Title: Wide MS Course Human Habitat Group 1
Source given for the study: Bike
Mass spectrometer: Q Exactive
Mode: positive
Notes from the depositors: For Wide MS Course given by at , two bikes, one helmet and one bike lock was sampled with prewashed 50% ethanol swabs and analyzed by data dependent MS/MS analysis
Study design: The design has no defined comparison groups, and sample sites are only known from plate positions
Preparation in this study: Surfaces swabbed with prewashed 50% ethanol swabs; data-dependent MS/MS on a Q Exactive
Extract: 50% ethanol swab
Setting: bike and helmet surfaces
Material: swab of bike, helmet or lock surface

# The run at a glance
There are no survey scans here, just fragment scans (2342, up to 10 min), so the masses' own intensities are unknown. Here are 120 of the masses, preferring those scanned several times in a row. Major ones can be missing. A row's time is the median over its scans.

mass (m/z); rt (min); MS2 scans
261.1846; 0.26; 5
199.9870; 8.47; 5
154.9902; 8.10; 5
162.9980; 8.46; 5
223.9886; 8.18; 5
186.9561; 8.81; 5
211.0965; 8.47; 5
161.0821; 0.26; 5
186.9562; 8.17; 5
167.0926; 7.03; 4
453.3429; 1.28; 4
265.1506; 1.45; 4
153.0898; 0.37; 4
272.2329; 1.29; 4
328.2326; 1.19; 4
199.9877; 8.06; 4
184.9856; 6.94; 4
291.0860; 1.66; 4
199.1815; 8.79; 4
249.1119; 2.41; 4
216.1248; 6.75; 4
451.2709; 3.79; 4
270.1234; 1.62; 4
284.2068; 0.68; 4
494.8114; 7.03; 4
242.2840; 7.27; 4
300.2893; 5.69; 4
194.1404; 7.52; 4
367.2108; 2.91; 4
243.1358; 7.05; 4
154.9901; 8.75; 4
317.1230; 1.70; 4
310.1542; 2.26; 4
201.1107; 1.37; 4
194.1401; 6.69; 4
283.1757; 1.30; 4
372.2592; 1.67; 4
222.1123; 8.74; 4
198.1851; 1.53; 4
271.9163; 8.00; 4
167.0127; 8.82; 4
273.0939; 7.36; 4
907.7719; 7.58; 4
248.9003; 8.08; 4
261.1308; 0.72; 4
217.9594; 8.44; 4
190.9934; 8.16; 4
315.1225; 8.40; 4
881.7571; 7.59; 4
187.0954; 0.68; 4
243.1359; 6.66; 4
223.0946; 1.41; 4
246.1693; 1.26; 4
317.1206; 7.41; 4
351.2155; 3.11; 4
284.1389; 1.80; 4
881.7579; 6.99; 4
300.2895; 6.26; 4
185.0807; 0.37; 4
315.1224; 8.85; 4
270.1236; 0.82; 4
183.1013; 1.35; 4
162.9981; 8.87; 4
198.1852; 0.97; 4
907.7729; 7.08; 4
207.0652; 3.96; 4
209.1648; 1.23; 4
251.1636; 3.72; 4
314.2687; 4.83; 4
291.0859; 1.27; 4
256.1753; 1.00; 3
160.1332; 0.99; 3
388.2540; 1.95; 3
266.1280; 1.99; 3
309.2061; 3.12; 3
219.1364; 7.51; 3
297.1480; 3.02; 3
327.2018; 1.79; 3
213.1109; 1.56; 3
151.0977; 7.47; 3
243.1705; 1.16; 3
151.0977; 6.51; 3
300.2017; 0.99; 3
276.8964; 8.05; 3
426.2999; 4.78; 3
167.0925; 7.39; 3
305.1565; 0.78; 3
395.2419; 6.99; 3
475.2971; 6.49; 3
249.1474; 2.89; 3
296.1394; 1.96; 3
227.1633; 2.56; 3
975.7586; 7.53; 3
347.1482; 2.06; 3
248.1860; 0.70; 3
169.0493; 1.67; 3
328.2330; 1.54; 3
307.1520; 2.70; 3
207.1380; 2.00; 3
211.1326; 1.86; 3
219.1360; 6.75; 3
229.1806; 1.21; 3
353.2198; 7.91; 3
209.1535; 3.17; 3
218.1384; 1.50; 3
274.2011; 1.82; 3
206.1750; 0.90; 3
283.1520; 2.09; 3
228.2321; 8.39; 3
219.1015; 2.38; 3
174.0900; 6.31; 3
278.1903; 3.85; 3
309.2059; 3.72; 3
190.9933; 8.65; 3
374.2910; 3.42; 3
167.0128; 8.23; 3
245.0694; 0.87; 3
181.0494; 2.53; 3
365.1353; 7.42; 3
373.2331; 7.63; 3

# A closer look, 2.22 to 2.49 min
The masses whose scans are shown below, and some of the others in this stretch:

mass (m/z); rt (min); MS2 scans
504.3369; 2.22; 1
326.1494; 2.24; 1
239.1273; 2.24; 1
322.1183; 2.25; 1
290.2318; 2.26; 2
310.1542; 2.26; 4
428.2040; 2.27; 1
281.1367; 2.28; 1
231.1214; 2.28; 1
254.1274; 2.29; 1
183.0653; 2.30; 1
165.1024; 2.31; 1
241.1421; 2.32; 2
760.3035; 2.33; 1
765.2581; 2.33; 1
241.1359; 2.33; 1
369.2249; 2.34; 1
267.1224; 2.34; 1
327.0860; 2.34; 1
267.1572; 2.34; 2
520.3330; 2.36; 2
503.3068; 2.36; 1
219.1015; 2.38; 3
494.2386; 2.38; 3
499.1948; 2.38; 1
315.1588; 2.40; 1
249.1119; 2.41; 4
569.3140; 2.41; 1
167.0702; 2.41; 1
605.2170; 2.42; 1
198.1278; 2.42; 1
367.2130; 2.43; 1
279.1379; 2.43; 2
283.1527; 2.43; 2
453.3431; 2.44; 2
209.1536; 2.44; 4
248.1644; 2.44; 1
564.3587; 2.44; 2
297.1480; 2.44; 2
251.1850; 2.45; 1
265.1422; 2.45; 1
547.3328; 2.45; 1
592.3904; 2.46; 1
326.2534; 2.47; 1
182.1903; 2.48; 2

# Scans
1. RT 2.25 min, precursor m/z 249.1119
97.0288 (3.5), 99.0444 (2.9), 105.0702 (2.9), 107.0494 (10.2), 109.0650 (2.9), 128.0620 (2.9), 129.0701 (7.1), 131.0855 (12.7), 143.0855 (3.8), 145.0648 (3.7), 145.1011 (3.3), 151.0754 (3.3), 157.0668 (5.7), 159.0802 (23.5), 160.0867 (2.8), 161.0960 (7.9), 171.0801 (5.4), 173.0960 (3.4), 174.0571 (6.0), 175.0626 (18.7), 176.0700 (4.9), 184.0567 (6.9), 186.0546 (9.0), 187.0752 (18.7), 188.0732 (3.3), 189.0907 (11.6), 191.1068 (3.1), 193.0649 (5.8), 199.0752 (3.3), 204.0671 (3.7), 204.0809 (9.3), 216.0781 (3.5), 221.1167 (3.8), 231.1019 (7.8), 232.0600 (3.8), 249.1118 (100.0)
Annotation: Ion formula C14H17O4+; adduct and structure open. Estimated probability 1.00.
Assigned peaks: 249.1118 precursor; 231.1019 C14H15O3+; 221.1167 C13H17O3+; 216.0781 C13H12O3+•; 199.0752 C13H11O2+; 191.1068 C12H15O2+; 189.0907 C12H13O2+; 187.0752 C12H11O2+; 173.0960 C12H13O+; 171.0801 C12H11O+; 161.0960 C11H13O+; 159.0802 C11H11O+; 151.0754 C9H11O2+; 145.1011 C11H13+; 145.0648 C10H9O+; 143.0855 C11H11+; 131.0855 C10H11+; 129.0701 C10H9+; 128.0620 C10H8+•; 109.0650 C7H9O+; 107.0494 C7H7O+; 105.0702 C8H9+; 99.0444 C5H7O2+; 97.0288 C5H5O2+

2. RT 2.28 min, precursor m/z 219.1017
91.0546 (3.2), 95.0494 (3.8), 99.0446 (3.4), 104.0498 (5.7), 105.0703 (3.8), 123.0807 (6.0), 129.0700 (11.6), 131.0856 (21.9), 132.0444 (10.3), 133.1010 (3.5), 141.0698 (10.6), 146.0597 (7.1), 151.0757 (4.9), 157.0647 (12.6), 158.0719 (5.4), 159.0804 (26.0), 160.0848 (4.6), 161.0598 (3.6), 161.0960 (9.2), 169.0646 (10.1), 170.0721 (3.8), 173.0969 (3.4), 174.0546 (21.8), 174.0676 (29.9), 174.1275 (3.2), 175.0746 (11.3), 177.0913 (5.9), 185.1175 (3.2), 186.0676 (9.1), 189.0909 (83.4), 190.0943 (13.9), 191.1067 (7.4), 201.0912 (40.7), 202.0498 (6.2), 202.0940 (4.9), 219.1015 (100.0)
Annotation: Ion formula C13H15O3+; adduct and structure open. Possibly formed in the source. Estimated probability 1.00.
Assigned peaks: 219.1015 precursor; 201.0912 C13H13O2+; 191.1067 C12H15O2+; 189.0909 C12H13O2+; 186.0676 C12H10O2+•; 177.0913 C11H13O2+; 175.0746 C11H11O2+; 174.0676 C11H10O2+•; 173.0969 C12H13O+; 169.0646 C12H9O+; 161.0960 C11H13O+; 161.0598 C10H9O2+; 159.0804 C11H11O+; 157.0647 C11H9O+; 151.0757 C9H11O2+; 141.0698 C11H9+; 133.1010 C10H13+; 131.0856 C10H11+; 129.0700 C10H9+; 123.0807 C8H11O+; 105.0703 C8H9+; 99.0446 C5H7O2+; 95.0494 C6H7O+

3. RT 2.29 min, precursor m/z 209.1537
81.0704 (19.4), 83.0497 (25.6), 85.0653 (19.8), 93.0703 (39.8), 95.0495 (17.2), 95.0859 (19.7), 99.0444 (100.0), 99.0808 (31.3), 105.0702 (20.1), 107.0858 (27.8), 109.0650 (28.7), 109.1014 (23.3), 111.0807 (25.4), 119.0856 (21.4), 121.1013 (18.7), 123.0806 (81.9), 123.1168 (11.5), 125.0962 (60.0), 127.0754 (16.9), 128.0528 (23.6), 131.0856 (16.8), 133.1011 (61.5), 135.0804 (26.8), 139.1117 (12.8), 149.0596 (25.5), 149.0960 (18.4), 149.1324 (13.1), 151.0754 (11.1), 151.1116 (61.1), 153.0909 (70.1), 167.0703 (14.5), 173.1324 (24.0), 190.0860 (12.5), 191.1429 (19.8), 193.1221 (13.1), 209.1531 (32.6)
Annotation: Ion formula C13H21O2+; adduct and structure open. Estimated probability 1.00.
Assigned peaks: 209.1531 precursor; 193.1221 C12H17O2+; 191.1429 C13H19O+; 173.1324 C13H17+; 153.0909 C9H13O2+; 151.1116 C10H15O+; 151.0754 C9H11O2+; 149.1324 C11H17+; 149.0960 C10H13O+; 139.1117 C9H15O+; 135.0804 C9H11O+; 133.1011 C10H13+; 131.0856 C10H11+; 127.0754 C7H11O2+; 125.0962 C8H13O+; 123.1168 C9H15+; 123.0806 C8H11O+; 119.0856 C9H11+; 111.0807 C7H11O+; 109.1014 C8H13+; 109.0650 C7H9O+; 107.0858 C8H11+; 105.0702 C8H9+; 99.0808 C6H11O+; 99.0444 C5H7O2+; 95.0859 C7H11+; 95.0495 C6H7O+; 93.0703 C7H9+; 85.0653 C5H9O+; 83.0497 C5H7O+; 81.0704 C6H9+

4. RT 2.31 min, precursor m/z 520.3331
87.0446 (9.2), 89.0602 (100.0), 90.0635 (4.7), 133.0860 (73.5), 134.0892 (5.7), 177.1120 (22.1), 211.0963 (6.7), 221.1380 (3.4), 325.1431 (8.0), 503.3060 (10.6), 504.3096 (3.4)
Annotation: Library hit: undecaethylene glycol; C22H46O12; [M+NH4]+; C(COCCOCCOCCOCCOCCOCCOCCO)OCCOCCOCCO.
Assigned peaks: 503.3060 C22H47O12+; 221.1380 C10H21O5+; 177.1120 C8H17O4+; 133.0860 C6H13O3+; 89.0602 C4H9O2+; 87.0446 C4H7O2+

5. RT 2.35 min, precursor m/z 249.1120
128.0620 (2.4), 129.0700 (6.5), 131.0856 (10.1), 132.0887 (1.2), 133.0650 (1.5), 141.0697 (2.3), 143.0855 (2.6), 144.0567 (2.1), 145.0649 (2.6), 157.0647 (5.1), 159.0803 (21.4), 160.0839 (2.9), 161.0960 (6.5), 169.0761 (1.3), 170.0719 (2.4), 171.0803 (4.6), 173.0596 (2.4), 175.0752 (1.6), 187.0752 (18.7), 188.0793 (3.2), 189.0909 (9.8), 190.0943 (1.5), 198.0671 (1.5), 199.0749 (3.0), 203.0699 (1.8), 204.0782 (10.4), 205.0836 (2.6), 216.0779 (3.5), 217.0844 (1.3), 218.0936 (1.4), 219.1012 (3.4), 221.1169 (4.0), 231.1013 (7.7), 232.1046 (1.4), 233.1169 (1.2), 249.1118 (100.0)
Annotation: Ion formula C14H17O4+; adduct and structure open. Possibly formed in the source. Estimated probability 1.00.
Assigned peaks: 249.1118 precursor; 231.1013 C14H15O3+; 221.1169 C13H17O3+; 219.1012 C13H15O3+; 216.0779 C13H12O3+•; 204.0782 C12H12O3+•; 203.0699 C12H11O3+; 199.0749 C13H11O2+; 189.0909 C12H13O2+; 187.0752 C12H11O2+; 175.0752 C11H11O2+; 173.0596 C11H9O2+; 171.0803 C12H11O+; 170.0719 C12H10O+•; 161.0960 C11H13O+; 159.0803 C11H11O+; 157.0647 C11H9O+; 145.0649 C10H9O+; 143.0855 C11H11+; 141.0697 C11H9+; 133.0650 C9H9O+; 131.0856 C10H11+; 129.0700 C10H9+; 128.0620 C10H8+•

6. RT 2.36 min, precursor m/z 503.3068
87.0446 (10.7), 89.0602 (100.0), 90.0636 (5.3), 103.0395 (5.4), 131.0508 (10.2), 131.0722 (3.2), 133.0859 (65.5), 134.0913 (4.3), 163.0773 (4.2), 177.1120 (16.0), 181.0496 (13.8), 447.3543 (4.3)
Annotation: Elutes with scan 4, and the two masses fit one molecule, C22H46O12, as [M+NH4]+ there and [M+H]+ here. [M+H]+ of undecaethylene glycol (C22H46O12); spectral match. C(O)COCCOCCOCCOCCOCCOCCOCCOCCOCCOCCO.
Assigned peaks: 177.1120 C8H17O4+; 133.0859 C6H13O3+; 89.0602 C4H9O2+; 87.0446 C4H7O2+

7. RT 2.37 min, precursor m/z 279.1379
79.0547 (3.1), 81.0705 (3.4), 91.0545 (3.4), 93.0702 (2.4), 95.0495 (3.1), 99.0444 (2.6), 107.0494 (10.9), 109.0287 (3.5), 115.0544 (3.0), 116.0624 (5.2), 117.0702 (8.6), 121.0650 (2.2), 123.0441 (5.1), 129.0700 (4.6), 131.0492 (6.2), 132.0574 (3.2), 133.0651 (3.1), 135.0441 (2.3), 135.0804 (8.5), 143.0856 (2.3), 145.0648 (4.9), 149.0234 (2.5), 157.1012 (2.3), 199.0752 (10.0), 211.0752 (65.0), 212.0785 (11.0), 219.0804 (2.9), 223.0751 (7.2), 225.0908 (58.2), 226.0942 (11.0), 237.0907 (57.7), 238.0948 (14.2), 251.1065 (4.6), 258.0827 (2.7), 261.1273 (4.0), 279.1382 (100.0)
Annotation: Ion formula C19H19O2+; adduct and structure open. Estimated probability 0.99.
Assigned peaks: 279.1382 precursor; 261.1273 C19H17O+; 251.1065 C17H15O2+; 237.0907 C16H13O2+; 225.0908 C15H13O2+; 223.0751 C15H11O2+; 219.0804 C16H11O+; 211.0752 C14H11O2+; 199.0752 C13H11O2+; 145.0648 C10H9O+; 135.0804 C9H11O+; 133.0651 C9H9O+; 131.0492 C9H7O+; 129.0700 C10H9+; 123.0441 C7H7O2+; 117.0702 C9H9+; 115.0544 C9H7+; 109.0287 C6H5O2+; 107.0494 C7H7O+; 99.0444 C5H7O2+; 95.0495 C6H7O+; 91.0545 C7H7+; 81.0705 C6H9+; 79.0547 C6H7+

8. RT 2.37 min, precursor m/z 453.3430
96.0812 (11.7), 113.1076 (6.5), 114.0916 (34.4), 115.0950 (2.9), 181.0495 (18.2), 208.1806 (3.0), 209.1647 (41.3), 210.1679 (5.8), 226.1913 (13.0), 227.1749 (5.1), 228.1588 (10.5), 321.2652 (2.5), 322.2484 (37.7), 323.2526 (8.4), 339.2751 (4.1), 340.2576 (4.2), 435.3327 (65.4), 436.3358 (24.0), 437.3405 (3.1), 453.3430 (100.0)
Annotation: Ion formula C24H45N4O4+; adduct and structure open. Estimated probability 0.98.
Assigned peaks: 453.3430 precursor; 435.3327 C24H43N4O3+; 339.2751 C18H35N4O2+; 322.2484 C18H32N3O2+; 228.1588 C12H22NO3+; 227.1749 C12H23N2O2+; 226.1913 C12H24N3O+; 209.1647 C12H21N2O+; 208.1806 C12H22N3+; 181.0495 C9H9O4+; 114.0916 C6H12NO+; 113.1076 C6H13N2+; 96.0812 C6H10N+

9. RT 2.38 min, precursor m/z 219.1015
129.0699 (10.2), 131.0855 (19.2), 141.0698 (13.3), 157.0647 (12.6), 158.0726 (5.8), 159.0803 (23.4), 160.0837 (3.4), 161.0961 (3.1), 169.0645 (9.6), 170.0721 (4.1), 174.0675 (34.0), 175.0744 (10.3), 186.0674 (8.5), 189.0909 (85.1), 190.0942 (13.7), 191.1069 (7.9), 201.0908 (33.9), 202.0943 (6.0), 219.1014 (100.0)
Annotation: Ion formula C13H15O3+; adduct and structure open. Possibly formed in the source. Estimated probability 1.00.
Assigned peaks: 219.1014 precursor; 201.0908 C13H13O2+; 191.1069 C12H15O2+; 189.0909 C12H13O2+; 174.0675 C11H10O2+•; 169.0645 C12H9O+; 159.0803 C11H11O+; 157.0647 C11H9O+; 141.0698 C11H9+; 131.0855 C10H11+; 129.0699 C10H9+

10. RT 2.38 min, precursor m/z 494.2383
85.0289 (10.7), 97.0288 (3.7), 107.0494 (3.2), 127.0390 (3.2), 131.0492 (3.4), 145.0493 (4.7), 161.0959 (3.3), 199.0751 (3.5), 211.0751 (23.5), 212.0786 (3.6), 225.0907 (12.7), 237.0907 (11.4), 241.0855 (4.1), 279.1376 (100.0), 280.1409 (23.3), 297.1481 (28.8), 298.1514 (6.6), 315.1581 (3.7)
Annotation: C25H36NO9+; most likely C25H32O9 as [M+NH4]+. No structure assigned.

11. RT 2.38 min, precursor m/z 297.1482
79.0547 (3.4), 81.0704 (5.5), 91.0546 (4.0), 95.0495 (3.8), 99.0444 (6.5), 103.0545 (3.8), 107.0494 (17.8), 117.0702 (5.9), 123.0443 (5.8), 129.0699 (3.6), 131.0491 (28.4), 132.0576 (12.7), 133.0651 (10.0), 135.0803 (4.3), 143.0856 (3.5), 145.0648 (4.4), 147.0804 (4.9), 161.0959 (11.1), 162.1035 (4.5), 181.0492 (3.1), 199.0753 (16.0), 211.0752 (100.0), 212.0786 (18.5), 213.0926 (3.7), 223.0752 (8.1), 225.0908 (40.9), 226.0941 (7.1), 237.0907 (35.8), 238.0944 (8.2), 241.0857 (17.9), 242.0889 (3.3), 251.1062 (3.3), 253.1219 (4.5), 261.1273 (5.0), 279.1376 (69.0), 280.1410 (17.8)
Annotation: Ion formula C19H21O3+; adduct and structure open. Estimated probability 1.00.
Assigned peaks: 279.1376 C19H19O2+; 261.1273 C19H17O+; 253.1219 C17H17O2+; 241.0857 C15H13O3+; 237.0907 C16H13O2+; 225.0908 C15H13O2+; 223.0752 C15H11O2+; 211.0752 C14H11O2+; 199.0753 C13H11O2+; 161.0959 C11H13O+; 147.0804 C10H11O+; 145.0648 C10H9O+; 135.0803 C9H11O+; 133.0651 C9H9O+; 132.0576 C9H8O+•; 131.0491 C9H7O+; 123.0443 C7H7O2+; 117.0702 C9H9+; 107.0494 C7H7O+; 99.0444 C5H7O2+; 91.0546 C7H7+; 81.0704 C6H9+

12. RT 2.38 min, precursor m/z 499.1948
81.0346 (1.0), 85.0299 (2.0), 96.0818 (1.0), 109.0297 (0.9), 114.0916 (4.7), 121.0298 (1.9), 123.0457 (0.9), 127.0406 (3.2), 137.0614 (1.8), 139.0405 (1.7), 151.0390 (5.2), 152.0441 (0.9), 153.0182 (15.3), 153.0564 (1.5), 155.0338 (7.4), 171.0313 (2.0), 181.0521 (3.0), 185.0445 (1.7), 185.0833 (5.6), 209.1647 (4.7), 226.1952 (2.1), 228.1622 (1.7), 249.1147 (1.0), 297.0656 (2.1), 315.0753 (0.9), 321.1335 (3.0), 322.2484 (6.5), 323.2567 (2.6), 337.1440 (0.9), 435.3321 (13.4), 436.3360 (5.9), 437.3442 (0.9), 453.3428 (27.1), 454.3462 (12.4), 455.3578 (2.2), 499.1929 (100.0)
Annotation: Elutes with scan 10, and the two masses fit one molecule, C25H32O9, as [M+NH4]+ there and [M+Na]+ here. That would make the ion C25H32NaO9+.

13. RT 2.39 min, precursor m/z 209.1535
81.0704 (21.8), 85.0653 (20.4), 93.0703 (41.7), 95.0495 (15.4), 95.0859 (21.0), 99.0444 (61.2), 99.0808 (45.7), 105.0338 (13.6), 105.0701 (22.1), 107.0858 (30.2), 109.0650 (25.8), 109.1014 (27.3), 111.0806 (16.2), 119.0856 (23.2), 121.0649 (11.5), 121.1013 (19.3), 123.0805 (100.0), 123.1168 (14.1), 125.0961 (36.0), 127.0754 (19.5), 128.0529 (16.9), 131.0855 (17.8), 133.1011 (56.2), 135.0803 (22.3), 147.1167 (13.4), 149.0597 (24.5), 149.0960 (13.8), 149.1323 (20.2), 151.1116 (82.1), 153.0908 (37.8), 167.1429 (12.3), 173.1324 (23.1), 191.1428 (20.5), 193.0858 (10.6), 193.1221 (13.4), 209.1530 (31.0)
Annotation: Ion formula C13H21O2+; adduct and structure open. Estimated probability 1.00.
Assigned peaks: 209.1530 precursor; 193.1221 C12H17O2+; 191.1428 C13H19O+; 173.1324 C13H17+; 167.1429 C11H19O+; 153.0908 C9H13O2+; 151.1116 C10H15O+; 149.1323 C11H17+; 149.0960 C10H13O+; 147.1167 C11H15+; 135.0803 C9H11O+; 133.1011 C10H13+; 131.0855 C10H11+; 127.0754 C7H11O2+; 125.0961 C8H13O+; 123.1168 C9H15+; 123.0805 C8H11O+; 121.0649 C8H9O+; 119.0856 C9H11+; 111.0806 C7H11O+; 109.1014 C8H13+; 109.0650 C7H9O+; 107.0858 C8H11+; 105.0701 C8H9+; 105.0338 C7H5O+; 99.0808 C6H11O+; 99.0444 C5H7O2+; 95.0859 C7H11+; 95.0495 C6H7O+; 93.0703 C7H9+; 85.0653 C5H9O+; 81.0704 C6H9+

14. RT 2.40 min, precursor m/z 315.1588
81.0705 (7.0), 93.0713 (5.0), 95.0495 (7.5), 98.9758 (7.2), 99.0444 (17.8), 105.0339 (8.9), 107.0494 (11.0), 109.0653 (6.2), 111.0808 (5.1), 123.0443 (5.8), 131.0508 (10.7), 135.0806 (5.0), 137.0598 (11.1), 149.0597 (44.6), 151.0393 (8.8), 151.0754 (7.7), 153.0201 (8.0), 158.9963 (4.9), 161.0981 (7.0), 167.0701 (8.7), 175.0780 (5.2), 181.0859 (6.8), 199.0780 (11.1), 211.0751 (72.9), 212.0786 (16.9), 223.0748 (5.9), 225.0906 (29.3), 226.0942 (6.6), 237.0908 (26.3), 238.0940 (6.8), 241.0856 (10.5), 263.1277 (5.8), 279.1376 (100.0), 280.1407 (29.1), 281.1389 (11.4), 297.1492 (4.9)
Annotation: Ion formula C19H23O4+; adduct and structure open. Estimated probability 1.00.
Assigned peaks: 297.1492 C19H21O3+; 279.1376 C19H19O2+; 263.1277 C15H19O4+; 241.0856 C15H13O3+; 237.0908 C16H13O2+; 225.0906 C15H13O2+; 211.0751 C14H11O2+; 181.0859 C10H13O3+; 167.0701 C9H11O3+; 151.0754 C9H11O2+; 151.0393 C8H7O3+; 149.0597 C9H9O2+; 137.0598 C8H9O2+; 135.0806 C9H11O+; 123.0443 C7H7O2+; 111.0808 C7H11O+; 109.0653 C7H9O+; 107.0494 C7H7O+; 105.0339 C7H5O+; 99.0444 C5H7O2+; 95.0495 C6H7O+; 81.0705 C6H9+

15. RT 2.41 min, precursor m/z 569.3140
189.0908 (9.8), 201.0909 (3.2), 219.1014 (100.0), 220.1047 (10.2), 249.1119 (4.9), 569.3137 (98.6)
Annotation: C24H50O13, seen as [M+Na]+; assigned to dodecaethylene glycol, OCCOCCOCCOCCOCCOCCOCCOCCOCCOCCOCCOCCO. Estimated probability 0.90. Likely class: Organooxygen compounds. This ion alone may not settle the call.
Assigned peaks: 569.3137 precursor; 249.1119 C14H17O4+; 219.1014 C13H15O3+; 189.0908 C12H13O2+

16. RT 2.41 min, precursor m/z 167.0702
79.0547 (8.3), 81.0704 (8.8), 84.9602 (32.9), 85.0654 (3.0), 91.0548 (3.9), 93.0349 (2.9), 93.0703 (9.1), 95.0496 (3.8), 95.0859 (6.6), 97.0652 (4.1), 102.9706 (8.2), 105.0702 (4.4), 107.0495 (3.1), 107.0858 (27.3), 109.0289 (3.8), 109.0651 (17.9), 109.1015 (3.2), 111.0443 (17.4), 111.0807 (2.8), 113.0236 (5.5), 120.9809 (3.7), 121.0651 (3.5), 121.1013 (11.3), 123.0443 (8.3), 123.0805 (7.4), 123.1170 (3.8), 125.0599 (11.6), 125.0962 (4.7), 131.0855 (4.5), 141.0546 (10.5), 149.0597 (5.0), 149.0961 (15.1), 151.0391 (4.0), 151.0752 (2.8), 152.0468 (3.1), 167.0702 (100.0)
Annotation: Ion formula C9H11O3+; adduct and structure open. Estimated probability 1.00.
Assigned peaks: 167.0702 precursor; 151.0391 C8H7O3+; 149.0597 C9H9O2+; 141.0546 C7H9O3+; 125.0599 C7H9O2+; 123.0805 C8H11O+; 123.0443 C7H7O2+; 121.0651 C8H9O+; 113.0236 C5H5O3+; 111.0807 C7H11O+; 111.0443 C6H7O2+; 109.0651 C7H9O+; 109.0289 C6H5O2+; 107.0495 C7H7O+; 105.0702 C8H9+; 97.0652 C6H9O+; 95.0859 C7H11+; 95.0496 C6H7O+; 93.0703 C7H9+; 91.0548 C7H7+; 85.0654 C5H9O+; 81.0704 C6H9+; 79.0547 C6H7+

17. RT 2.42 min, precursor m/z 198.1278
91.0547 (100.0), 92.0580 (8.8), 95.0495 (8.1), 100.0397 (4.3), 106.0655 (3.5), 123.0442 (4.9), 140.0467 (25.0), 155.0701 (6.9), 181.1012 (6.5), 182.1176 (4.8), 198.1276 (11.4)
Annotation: Ion formula C14H16N+; adduct and structure open. Estimated probability 1.00.
Assigned peaks: 198.1276 precursor; 181.1012 C14H13+; 91.0547 C7H7+

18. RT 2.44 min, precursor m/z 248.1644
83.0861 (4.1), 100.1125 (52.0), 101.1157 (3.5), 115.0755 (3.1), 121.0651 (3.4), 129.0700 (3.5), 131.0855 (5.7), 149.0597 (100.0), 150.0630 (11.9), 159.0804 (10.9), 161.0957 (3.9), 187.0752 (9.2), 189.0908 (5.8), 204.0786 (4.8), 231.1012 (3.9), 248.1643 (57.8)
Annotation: C15H22NO2+; most likely C15H21NO2 as [M+H]+. No structure assigned. Estimated probability 0.91.
Assigned peaks: 248.1643 precursor; 189.0908 C12H13O2+; 159.0804 C11H11O+; 149.0597 C9H9O2+; 131.0855 C10H11+; 100.1125 C6H14N+; 83.0861 C6H11+

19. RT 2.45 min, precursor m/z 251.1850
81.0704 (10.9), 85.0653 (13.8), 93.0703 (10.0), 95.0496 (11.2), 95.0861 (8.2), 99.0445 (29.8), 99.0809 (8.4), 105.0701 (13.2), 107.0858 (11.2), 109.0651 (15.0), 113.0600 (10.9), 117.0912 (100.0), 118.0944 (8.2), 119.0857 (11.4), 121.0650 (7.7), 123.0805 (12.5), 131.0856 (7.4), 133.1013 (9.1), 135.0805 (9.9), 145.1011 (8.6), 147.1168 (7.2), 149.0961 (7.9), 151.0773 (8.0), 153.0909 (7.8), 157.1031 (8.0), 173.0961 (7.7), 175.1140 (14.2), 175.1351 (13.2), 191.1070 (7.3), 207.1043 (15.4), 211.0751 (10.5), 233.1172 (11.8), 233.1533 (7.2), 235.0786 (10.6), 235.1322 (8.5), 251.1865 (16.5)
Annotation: C12H27O5+; most likely C12H26O5 as [M+H]+. No structure assigned. Estimated probability 0.97.
Assigned peaks: 251.1865 precursor; 153.0909 C9H13O2+; 149.0961 C10H13O+; 147.1168 C11H15+; 135.0805 C9H11O+; 133.1013 C10H13+; 131.0856 C10H11+; 123.0805 C8H11O+; 121.0650 C8H9O+; 119.0857 C9H11+; 117.0912 C6H13O2+; 113.0600 C6H9O2+; 109.0651 C7H9O+; 107.0858 C8H11+; 105.0701 C8H9+; 99.0809 C6H11O+; 99.0445 C5H7O2+; 95.0861 C7H11+; 95.0496 C6H7O+; 93.0703 C7H9+; 85.0653 C5H9O+; 81.0704 C6H9+

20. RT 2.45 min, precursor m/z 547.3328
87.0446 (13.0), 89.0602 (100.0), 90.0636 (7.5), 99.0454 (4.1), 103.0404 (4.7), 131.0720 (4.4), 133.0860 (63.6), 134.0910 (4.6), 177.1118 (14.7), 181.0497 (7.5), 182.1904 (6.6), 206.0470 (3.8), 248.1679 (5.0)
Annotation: Comes out with scan 15, and together they fit one molecule, C24H50O13, as [M+Na]+ there and [M+H]+ here. Likely dodecaethylene glycol, OCCOCCOCCOCCOCCOCCOCCOCCOCCOCCOCCOCCO (C24H50O13, [M+H]+). Estimated probability 0.82. Likely class: Organooxygen compounds.
Assigned peaks: 181.0497 C9H9O4+; 177.1118 C8H17O4+; 133.0860 C6H13O3+; 89.0602 C4H9O2+; 87.0446 C4H7O2+
Chance of each structure for C24H50O13 [M+H]+: dodecaethylene glycol, OCCOCCOCCOCCOCCOCCOCCOCCOCCOCCOCCOCCO (0.82); none of these (0.18)

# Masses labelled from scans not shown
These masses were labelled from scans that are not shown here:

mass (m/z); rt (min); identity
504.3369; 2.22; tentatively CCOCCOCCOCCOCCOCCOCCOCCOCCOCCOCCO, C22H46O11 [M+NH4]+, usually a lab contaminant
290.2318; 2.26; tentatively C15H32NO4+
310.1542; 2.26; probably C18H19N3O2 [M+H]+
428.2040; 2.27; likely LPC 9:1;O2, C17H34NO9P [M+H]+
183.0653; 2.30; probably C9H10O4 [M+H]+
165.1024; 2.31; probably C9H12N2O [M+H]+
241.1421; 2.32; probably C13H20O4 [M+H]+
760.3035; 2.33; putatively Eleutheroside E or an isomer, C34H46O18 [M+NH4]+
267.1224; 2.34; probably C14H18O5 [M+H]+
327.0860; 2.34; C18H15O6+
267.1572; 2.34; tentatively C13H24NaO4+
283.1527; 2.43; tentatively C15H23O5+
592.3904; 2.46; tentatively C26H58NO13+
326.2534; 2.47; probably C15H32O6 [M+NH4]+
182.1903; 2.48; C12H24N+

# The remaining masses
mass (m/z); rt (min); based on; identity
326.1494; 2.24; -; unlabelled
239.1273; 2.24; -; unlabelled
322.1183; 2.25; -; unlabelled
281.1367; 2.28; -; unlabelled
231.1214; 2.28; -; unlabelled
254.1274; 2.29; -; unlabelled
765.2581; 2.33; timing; probably [M+Na]+ of the molecule that gives 760.3035 (putatively Eleutheroside E or an isomer)
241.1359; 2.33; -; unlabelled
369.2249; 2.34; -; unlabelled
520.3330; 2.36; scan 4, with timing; probably [M+NH4]+ of the molecule that gives 503.3068 (putatively undecaethylene glycol), usually a lab contaminant
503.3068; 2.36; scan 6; putatively undecaethylene glycol, C22H46O12 [M+H]+, usually a lab contaminant
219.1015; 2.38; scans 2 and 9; C13H15O3+
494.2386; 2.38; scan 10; probably C25H32O9 [M+NH4]+
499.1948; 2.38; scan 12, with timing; probably [M+Na]+ of the molecule that gives 494.2386 (C25H32O9)
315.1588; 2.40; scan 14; C19H23O4+
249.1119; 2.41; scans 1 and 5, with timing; probably [M+H-H2O]+ of the molecule that gives 267.1224 (C14H18O5)
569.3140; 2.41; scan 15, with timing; probably [M+Na]+ of the molecule that gives 547.3328 (likely dodecaethylene glycol), usually a lab contaminant
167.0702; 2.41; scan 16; C9H11O3+
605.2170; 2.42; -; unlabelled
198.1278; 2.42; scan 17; C14H16N+
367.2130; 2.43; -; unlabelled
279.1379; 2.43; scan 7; C19H19O2+
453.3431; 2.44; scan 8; C24H45N4O4+
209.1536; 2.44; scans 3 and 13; C13H21O2+
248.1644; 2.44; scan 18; probably C15H21NO2 [M+H]+
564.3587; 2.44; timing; probably [M+NH4]+ of the molecule that gives 547.3328 (likely dodecaethylene glycol), usually a lab contaminant
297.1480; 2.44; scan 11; C19H21O3+
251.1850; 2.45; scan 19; probably C12H26O5 [M+H]+
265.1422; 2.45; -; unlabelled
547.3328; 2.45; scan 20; likely dodecaethylene glycol, C24H50O13 [M+H]+, usually a lab contaminant

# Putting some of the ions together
- At 2.33 min, 2 masses probably come from one molecule, putatively Eleutheroside E or an isomer (C34H46O18): 760.3035 [M+NH4]+ and 765.2581 [M+Na]+.
- At 2.34 min, 2 masses probably come from one molecule, C14H18O5: 267.1224 [M+H]+ and 249.1119 [M+H-H2O]+.
- At 2.36 min, 2 masses probably come from one molecule, putatively undecaethylene glycol (C22H46O12), usually a lab contaminant: 503.3068 [M+H]+ and 520.3330 [M+NH4]+.
- At 2.38 min, 2 masses probably come from one molecule, C25H32O9: 494.2386 [M+NH4]+ and 499.1948 [M+Na]+.
- At 2.45 min, 3 masses probably come from one molecule, likely dodecaethylene glycol (C24H50O13), usually a lab contaminant: 547.3328 [M+H]+, 569.3140 [M+Na]+ and 564.3587 [M+NH4]+.